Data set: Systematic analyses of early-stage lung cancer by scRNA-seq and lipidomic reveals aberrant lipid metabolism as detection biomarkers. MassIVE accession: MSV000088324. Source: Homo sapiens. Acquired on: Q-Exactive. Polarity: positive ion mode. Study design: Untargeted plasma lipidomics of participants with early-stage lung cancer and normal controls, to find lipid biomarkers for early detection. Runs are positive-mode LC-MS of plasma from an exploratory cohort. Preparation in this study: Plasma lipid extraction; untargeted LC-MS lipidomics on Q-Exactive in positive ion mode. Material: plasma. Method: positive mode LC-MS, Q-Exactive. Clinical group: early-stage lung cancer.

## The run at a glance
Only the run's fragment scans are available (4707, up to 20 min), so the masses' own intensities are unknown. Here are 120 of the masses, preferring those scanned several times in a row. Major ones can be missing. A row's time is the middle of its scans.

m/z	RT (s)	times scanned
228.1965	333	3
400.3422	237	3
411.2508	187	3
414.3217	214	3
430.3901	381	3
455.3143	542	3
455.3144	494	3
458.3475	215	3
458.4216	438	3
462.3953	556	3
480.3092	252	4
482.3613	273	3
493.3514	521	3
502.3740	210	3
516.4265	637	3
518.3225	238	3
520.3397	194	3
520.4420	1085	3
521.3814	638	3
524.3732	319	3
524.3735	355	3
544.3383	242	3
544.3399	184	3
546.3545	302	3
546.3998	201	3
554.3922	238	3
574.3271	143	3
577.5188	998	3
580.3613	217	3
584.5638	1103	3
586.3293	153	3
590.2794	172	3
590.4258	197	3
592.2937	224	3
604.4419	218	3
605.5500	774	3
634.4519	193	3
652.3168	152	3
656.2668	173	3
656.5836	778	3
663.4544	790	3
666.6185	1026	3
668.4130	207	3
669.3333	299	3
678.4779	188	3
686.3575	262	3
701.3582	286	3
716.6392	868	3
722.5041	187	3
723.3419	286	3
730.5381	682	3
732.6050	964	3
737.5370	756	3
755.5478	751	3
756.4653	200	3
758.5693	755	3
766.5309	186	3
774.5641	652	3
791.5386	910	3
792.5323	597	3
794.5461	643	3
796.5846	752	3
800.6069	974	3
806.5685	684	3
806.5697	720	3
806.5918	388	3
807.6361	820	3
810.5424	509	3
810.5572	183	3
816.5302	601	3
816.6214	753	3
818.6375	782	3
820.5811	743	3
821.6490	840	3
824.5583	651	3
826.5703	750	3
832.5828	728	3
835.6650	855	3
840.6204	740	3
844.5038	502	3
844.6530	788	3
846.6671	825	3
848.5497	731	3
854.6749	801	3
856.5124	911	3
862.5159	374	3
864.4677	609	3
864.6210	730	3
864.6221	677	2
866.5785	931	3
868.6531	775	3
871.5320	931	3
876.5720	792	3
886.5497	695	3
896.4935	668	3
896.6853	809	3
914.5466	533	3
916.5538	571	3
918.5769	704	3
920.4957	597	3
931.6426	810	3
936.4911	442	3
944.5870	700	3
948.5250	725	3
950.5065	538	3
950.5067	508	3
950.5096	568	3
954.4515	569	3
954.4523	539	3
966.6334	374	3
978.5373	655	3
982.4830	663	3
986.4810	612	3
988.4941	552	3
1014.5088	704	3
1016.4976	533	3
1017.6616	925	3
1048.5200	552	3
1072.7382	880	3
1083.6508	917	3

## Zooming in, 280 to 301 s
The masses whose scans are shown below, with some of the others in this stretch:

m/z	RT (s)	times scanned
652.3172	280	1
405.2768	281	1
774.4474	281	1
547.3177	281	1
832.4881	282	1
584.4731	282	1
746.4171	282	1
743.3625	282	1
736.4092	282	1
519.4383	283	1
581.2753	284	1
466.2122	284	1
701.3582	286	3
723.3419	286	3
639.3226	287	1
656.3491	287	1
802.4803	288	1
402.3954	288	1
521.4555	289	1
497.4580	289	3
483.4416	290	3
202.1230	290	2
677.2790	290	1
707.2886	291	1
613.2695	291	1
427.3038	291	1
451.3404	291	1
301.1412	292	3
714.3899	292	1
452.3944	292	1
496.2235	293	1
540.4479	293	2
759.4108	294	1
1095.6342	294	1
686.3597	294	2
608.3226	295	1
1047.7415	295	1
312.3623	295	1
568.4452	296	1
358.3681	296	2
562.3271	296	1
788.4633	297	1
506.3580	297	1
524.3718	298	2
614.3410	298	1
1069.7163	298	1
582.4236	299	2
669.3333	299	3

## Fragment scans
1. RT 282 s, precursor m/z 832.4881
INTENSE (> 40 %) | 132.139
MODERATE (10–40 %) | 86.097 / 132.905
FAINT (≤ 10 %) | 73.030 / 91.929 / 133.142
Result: Low-mass fragments fit 132.139 C7H18NO+, 86.097 C5H12N+. Commonly read as 86.097 (leucine or isoleucine immonium), though other structures fit. No confident formula. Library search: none.

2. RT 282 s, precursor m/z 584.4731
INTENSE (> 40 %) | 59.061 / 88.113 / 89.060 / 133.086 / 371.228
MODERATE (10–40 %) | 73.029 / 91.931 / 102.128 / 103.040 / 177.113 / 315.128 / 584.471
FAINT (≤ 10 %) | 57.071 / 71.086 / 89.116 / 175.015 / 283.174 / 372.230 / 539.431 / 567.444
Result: The ion is C30H66NO9+. Estimated probability 0.95. Likely class: Organooxygen compounds. A better scan would help confirm this.
Peak formulas, by exact mass:
m/z 584.471 C30H66NO9+ (precursor)
m/z 371.228 C16H35O9+
m/z 177.113 C8H17O4+
m/z 133.086 C6H13O3+
m/z 103.040 C4H7O3+
m/z 89.060 C4H9O2+
m/z 73.029 C3H5O2+
m/z 71.086 C5H11+

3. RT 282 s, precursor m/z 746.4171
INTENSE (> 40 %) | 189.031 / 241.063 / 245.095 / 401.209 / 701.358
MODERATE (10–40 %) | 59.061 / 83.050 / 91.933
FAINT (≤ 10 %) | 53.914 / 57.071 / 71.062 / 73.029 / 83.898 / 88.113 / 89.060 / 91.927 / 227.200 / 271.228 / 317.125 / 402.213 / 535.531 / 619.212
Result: Low-mass fragments fit 89.060 C4H9O2+, 73.029 C3H5O2+, 59.061 C2H7N2+, 57.071 C4H9+. No confident formula. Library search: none.

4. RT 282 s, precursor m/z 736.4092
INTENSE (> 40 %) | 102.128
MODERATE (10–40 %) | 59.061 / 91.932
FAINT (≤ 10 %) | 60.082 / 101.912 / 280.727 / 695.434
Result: Low-mass fragments fit 102.128 C6H16N+, 59.061 C2H7N2+. No confident formula. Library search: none.

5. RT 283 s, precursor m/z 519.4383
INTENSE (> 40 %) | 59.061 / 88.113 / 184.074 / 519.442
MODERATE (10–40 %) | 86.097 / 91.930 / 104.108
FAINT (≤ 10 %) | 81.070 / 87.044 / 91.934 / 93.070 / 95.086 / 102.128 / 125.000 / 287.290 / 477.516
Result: Low-mass fragments fit 104.108 C5H14NO+, 102.128 C6H16N+, 95.086 C7H11+, 93.070 C7H9+, 88.113 C5H14N+, 87.044 C4H7O2+, 86.097 C5H12N+, 81.070 C6H9+, 59.061 C2H7N2+. Commonly read as 104.108 (choline), though other structures fit. No confident formula. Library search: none.

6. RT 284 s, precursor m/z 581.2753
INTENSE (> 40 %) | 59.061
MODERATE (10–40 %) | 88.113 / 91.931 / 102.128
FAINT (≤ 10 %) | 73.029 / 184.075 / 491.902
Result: Low-mass fragments fit 102.128 C6H16N+, 88.113 C5H14N+, 59.061 C2H7N2+. No confident formula. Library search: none.

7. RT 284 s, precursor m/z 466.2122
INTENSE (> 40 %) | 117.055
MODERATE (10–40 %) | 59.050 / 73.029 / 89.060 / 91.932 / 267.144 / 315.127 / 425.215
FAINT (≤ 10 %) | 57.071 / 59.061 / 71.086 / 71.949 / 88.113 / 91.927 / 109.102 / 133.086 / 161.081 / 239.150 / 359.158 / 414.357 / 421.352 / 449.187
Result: Ranked ion formulas (unconfirmed): C29H28N3O3+, score 0.58; C21H32N5O5S+, score 0.12. If right, neutral C29H27N3O3, [M+H]+. Under C29H28N3O3+: assigned product ions: 449.187 C29H25N2O3+, 117.055 C5H9O3+, 88.113 C5H14N+, 73.029 C3H5O2+, 71.086 C5H11+, 59.061 C2H7N2+, 59.050 C3H7O+. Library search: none.

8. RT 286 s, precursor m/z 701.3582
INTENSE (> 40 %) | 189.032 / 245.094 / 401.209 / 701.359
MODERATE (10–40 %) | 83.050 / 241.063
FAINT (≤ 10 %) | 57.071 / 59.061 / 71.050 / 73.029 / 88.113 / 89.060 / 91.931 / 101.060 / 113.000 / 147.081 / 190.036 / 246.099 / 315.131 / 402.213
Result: Best ion formula, uncertain: C35H59O10P2+. Estimated probability 0.58.
Peak formulas, by exact mass:
m/z 701.359 C35H59O10P2+ (precursor)
m/z 401.209 C20H34O6P+
m/z 245.094 C11H18O4P+
m/z 241.063 C11H14O4P+
m/z 189.032 C7H10O4P+
m/z 101.060 C5H9O2+
m/z 83.050 C5H7O+
m/z 71.050 C4H7O+
m/z 57.071 C4H9+
Ranked candidates for C35H58O10P2 [M+H]+:
COP(=O)(OCC(CO)(CO)COP(=O)(OC)Oc1ccc(C(C)(C)C)cc1C(C)(C)C)Oc1ccc(C(C)(C)C)cc1C(C)(C)C (in silico) 0.14
not listed 0.86

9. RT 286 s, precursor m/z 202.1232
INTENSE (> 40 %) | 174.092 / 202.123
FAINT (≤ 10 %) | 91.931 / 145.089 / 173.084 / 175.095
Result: Tentatively 6-ethoxy-2,4-dimethylquinoline, CCOc1ccc2nc(C)cc(C)c2c1 (C13H15NO, [M+H]+). Estimated probability 0.67.
Peak formulas, by exact mass:
m/z 202.123 C13H16NO+ (precursor)
m/z 174.092 C11H12NO+ loss of C2H4
Ranked candidates for C13H15NO [M+H]+:
6-ethoxy-2,4-dimethylquinoline, CCOc1ccc2nc(C)cc(C)c2c1 0.67
not listed 0.33

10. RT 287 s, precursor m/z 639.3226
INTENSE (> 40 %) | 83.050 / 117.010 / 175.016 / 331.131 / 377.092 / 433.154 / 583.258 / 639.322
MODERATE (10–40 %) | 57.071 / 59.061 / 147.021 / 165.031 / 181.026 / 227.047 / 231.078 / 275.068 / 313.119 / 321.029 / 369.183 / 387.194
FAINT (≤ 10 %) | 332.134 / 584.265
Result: Low-mass fragments fit 59.061 C2H7N2+, 57.071 C4H9+. No confident formula. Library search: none.

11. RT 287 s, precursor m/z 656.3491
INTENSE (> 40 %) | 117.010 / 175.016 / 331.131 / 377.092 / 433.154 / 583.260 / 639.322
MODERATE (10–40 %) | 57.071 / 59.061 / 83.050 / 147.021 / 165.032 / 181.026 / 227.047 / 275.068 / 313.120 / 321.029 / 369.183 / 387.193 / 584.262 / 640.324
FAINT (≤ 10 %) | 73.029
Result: Neutral losses: NH3 to 639.322. Low-mass fragments fit 73.029 C3H5O2+, 59.061 C2H7N2+, 57.071 C4H9+. No confident formula. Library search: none.

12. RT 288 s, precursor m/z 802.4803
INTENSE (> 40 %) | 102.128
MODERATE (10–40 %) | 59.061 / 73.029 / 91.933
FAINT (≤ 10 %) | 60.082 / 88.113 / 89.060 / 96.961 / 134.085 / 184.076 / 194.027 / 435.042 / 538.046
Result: Low-mass fragments fit 102.128 C6H16N+, 73.029 C3H5O2+, 59.061 C2H7N2+. No confident formula. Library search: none.

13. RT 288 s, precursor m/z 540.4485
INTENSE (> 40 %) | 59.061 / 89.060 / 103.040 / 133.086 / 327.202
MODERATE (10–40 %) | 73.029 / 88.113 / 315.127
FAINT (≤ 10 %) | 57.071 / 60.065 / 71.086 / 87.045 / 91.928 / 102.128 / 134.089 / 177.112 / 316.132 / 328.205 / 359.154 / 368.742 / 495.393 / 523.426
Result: C28H62NO8+; most likely C28H58O8 as [M+NH4]+. No structure assigned. Estimated probability 0.76.
Peak formulas, by exact mass:
m/z 327.202 C14H31O8+
m/z 103.040 C4H7O3+
m/z 73.029 C3H5O2+
m/z 71.086 C5H11+
Ranked candidates for C28H58O8 [M+NH4]+:
CCCCCCCCCCCCCCOCCOCCOCCOCCOCCOCCOCCO 0.38
CCCCCCCCCCCCC(C)OCCOCCOCCOCCOCCOCCOCCO (in silico) 0.03
not listed 0.59

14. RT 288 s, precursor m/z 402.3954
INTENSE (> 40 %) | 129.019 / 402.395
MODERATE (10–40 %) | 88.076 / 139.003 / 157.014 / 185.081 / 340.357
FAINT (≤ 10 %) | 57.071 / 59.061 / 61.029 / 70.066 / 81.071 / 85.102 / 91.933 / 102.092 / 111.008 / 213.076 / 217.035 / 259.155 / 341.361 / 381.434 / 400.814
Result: Low-mass fragments fit 88.076 C4H10NO+, 70.066 C4H8N+, 59.061 C2H7N2+, 57.071 C4H9+. No confident formula. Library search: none.

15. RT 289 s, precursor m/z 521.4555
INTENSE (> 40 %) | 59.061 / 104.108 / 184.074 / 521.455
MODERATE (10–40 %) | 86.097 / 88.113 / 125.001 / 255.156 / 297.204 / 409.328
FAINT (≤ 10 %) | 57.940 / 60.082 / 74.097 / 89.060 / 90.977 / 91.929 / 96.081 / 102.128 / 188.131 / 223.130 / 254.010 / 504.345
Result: Low-mass fragments fit 104.108 C5H14NO+, 102.128 C6H16N+, 96.081 C6H10N+, 88.113 C5H14N+, 86.097 C5H12N+, 74.097 C4H12N+, 59.061 C2H7N2+. Commonly read as 104.108 (choline), though other structures fit. No confident formula. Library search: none.

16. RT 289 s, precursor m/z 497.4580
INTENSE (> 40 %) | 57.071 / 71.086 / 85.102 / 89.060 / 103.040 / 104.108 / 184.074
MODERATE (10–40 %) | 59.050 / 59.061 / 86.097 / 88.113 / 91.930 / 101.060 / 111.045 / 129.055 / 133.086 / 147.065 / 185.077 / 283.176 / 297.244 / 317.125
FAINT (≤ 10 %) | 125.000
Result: Low-mass fragments fit 104.108 C5H14NO+, 103.040 C4H7O3+, 89.060 C4H9O2+, 88.113 C5H14N+, 86.097 C5H12N+, 85.102 C6H13+, 71.086 C5H11+, 59.061 C2H7N2+, 59.050 C3H7O+, 57.071 C4H9+. Commonly read as 104.108 (choline), 89.060 (polyethylene glycol unit), though other structures fit. No confident formula. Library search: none.

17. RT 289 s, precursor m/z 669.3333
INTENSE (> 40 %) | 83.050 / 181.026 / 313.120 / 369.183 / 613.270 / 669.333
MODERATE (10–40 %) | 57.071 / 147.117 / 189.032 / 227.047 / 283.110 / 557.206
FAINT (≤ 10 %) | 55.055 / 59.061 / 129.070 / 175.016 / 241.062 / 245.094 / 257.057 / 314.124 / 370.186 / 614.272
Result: C34H55O9P2+; most likely C34H54O9P2 as [M+H]+. No structure assigned. Estimated probability 0.84.
Peak formulas, by exact mass:
m/z 669.333 C34H55O9P2+ (precursor)
m/z 613.270 C30H47O9P2+ loss of C4H8
m/z 557.206 C26H39O9P2+ loss of C8H16
m/z 369.183 C19H30O5P+
m/z 313.120 C15H22O5P+
m/z 283.110 C14H20O4P+
m/z 257.057 C11H14O5P+
m/z 245.094 C11H18O4P+
m/z 241.062 C11H14O4P+
m/z 227.047 C10H12O4P+
m/z 189.032 C7H10O4P+
m/z 181.026 C5H10O5P+
m/z 175.016 C6H8O4P+
m/z 147.117 C11H15+
m/z 129.070 C10H9+
m/z 83.050 C5H7O+
m/z 57.071 C4H9+
m/z 55.055 C4H7+
Ranked candidates for C34H54O9P2 [M+H]+:
COP(=O)(OCC1(CO)COP(=O)(Oc2ccc(C(C)(C)C)cc2C(C)(C)C)OC1)Oc1ccc(C(C)(C)C)cc1C(C)(C)C (in silico) 0.19
not listed 0.81

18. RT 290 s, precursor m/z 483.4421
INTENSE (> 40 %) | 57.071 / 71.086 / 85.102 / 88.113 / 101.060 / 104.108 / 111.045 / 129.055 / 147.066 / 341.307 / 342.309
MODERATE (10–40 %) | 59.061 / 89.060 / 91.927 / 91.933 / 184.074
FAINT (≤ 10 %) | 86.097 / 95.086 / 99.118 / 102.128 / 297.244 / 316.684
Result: C30H59O4+; most likely C30H58O4 as [M+H]+. No structure assigned. Estimated probability 0.86. Likely class: Fatty Acyls. A better scan would help confirm this.
Peak formulas, by exact mass:
m/z 341.307 C21H41O3+ loss of C9H18O
m/z 297.244 C18H33O3+ loss of C12H26O
m/z 147.066 C6H11O4+
m/z 129.055 C6H9O3+
m/z 111.045 C6H7O2+
m/z 101.060 C5H9O2+
m/z 99.118 C7H15+
m/z 95.086 C7H11+
m/z 85.102 C6H13+
m/z 71.086 C5H11+
m/z 57.071 C4H9+
Ranked candidates for C30H58O4 [M+H]+:
bis(10-methylundecyl) hexanedioate, CC(C)CCCCCCCCCOC(=O)CCCCC(=O)OCCCCCCCCCC(C)C 0.07
didodecyl hexanedioate, CCCCCCCCCCCCOC(=O)CCCCC(=O)OCCCCCCCCCCCC 0.07
bis(2-ethyldecyl) hexanedioate, CCCCCCCCC(CC)COC(=O)CCCCC(=O)OCC(CC)CCCCCCCC 0.03
bis(2-butyloctyl) hexanedioate, CCCCCCC(CCCC)COC(=O)CCCCC(=O)OCC(CCCC)CCCCCC 0.03
not listed 0.80

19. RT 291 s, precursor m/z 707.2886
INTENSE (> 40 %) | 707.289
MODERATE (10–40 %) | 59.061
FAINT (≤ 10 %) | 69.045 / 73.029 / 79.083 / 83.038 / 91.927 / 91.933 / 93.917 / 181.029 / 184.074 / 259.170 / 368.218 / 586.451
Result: Low-mass fragments fit 73.029 C3H5O2+, 69.045 C3H5N2+, 59.061 C2H7N2+. No confident formula. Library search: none.

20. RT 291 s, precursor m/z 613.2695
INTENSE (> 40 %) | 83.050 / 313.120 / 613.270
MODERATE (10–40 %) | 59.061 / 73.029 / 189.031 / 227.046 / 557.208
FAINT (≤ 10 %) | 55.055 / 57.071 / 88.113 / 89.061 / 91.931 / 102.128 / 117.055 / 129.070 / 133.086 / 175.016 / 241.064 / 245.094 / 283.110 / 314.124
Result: Neutral losses: C4H8 to 557.208. Low-mass fragments fit 102.128 C6H16N+, 89.061 C4H9O2+, 73.029 C3H5O2+, 59.061 C2H7N2+, 57.071 C4H9+. No confident formula. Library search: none.

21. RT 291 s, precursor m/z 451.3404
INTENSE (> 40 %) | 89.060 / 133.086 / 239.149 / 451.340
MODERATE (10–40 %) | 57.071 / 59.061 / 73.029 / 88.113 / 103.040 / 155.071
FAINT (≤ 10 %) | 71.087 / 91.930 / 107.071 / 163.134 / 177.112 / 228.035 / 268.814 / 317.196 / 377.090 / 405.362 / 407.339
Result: Low-mass fragments fit 103.040 C4H7O3+, 89.060 C4H9O2+, 88.113 C5H14N+, 73.029 C3H5O2+, 71.087 C5H11+, 59.061 C2H7N2+, 57.071 C4H9+. Commonly read as 89.060 (polyethylene glycol unit), though other structures fit. No confident formula. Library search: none.

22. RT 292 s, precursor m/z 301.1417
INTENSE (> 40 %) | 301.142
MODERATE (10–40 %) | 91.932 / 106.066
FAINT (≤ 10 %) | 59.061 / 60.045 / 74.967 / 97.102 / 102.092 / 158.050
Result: Low-mass fragments fit 106.066 C7H8N+, 97.102 C7H13+, 60.045 C2H6NO+, 59.061 C2H7N2+. No confident formula. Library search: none.

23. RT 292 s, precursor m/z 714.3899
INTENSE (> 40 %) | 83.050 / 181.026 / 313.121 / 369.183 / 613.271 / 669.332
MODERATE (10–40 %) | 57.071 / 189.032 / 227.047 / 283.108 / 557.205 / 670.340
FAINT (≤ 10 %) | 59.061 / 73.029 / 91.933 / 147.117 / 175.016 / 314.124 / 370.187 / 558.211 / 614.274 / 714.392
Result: Neutral losses: C2H7N to 669.332. Low-mass fragments fit 147.117 C11H15+, 73.029 C3H5O2+, 57.071 C4H9+. No confident formula. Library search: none.

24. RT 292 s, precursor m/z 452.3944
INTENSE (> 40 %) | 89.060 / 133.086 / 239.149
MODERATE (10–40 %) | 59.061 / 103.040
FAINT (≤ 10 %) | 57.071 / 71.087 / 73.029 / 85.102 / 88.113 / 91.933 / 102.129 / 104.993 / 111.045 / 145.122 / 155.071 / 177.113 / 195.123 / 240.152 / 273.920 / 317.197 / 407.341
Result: Likely CCCCCCCCCCCCCCOCCOCCOCCOCCOCCO or a close isomer (C24H50O6, [M+NH4]+). Estimated probability 0.73.
Peak formulas, by exact mass:
m/z 239.149 C10H23O6+
m/z 155.071 C8H11O3+
m/z 103.040 C4H7O3+
m/z 73.029 C3H5O2+

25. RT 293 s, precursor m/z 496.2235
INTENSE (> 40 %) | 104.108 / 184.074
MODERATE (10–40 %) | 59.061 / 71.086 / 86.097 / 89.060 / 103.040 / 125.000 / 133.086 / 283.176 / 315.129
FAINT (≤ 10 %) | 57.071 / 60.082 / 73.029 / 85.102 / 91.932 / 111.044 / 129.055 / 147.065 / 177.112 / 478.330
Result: Low-mass fragments fit 104.108 C5H14NO+, 103.040 C4H7O3+, 89.060 C4H9O2+, 86.097 C5H12N+, 85.102 C6H13+, 71.086 C5H11+, 60.082 C3H10N+, 59.061 C2H7N2+, 57.071 C4H9+. Commonly read as 104.108 (choline), 89.060 (polyethylene glycol unit), though other structures fit. No confident formula. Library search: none.

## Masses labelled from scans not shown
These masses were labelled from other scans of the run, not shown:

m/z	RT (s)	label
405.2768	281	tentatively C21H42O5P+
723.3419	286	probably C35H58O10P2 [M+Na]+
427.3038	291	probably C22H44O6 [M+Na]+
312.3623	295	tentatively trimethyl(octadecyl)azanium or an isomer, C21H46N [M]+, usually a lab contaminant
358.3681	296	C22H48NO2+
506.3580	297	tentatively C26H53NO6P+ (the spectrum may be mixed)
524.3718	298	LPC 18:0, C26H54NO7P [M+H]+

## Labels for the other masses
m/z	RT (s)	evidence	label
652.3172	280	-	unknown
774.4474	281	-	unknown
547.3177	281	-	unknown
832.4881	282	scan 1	unknown
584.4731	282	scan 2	probably C30H66NO9+
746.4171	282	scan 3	unknown
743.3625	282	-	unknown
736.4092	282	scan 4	unknown
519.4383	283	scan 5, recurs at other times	unknown (perhaps background, or a peak's tail)
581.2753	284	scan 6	unknown
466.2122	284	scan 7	unknown
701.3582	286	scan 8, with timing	probably [M+H]+ of the molecule that gives 723.3419 (C35H58O10P2)
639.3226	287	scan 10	unknown
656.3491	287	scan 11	unknown
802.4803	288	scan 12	unknown
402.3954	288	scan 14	unknown
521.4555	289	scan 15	unknown
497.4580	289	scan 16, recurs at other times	unknown (perhaps background, or a peak's tail)
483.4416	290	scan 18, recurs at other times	probably C30H58O4 [M+H]+ (perhaps background, or a peak's tail)
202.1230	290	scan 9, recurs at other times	tentatively 6-ethoxy-2,4-dimethylquinoline, C13H15NO [M+H]+ (perhaps background, or a peak's tail)
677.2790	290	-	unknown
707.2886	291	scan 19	unknown
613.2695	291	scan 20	unknown
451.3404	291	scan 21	unknown
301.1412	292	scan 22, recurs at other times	unknown (perhaps background, or a peak's tail)
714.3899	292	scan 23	unknown
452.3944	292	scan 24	likely CCCCCCCCCCCCCCOCCOCCOCCOCCOCCO or an isomer, C24H50O6 [M+NH4]+, usually a lab contaminant
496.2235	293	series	probably a PEG-type polymer or detergent, one of a series with steps of C2H4O
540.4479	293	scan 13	probably C28H58O8 [M+NH4]+
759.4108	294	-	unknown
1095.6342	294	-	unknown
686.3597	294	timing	probably [M+NH4]+ of the molecule that gives 669.3333 (C34H54O9P2)
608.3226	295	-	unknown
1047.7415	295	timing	probably [2M+H]+ of the molecule that gives 524.3718 (LPC 18:0)
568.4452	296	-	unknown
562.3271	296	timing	probably [M+K]+ of the molecule that gives 524.3718 (LPC 18:0)
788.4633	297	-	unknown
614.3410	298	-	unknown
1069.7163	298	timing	probably [2M+Na]+ of the molecule that gives 524.3718 (LPC 18:0)
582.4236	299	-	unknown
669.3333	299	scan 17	probably C34H54O9P2 [M+H]+

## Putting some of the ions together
- At 286 s, 2 masses probably come from one molecule, C35H58O10P2: 723.3419 [M+Na]+ and 701.3582 [M+H]+.
- At 298 s, 4 masses probably come from one molecule, LPC 18:0 (C26H54NO7P): 524.3718 [M+H]+, 562.3271 [M+K]+, 1047.7415 [2M+H]+ and 1069.7163 [2M+Na]+.
- At 299 s, 2 masses probably come from one molecule, C34H54O9P2: 669.3333 [M+H]+ and 686.3597 [M+NH4]+.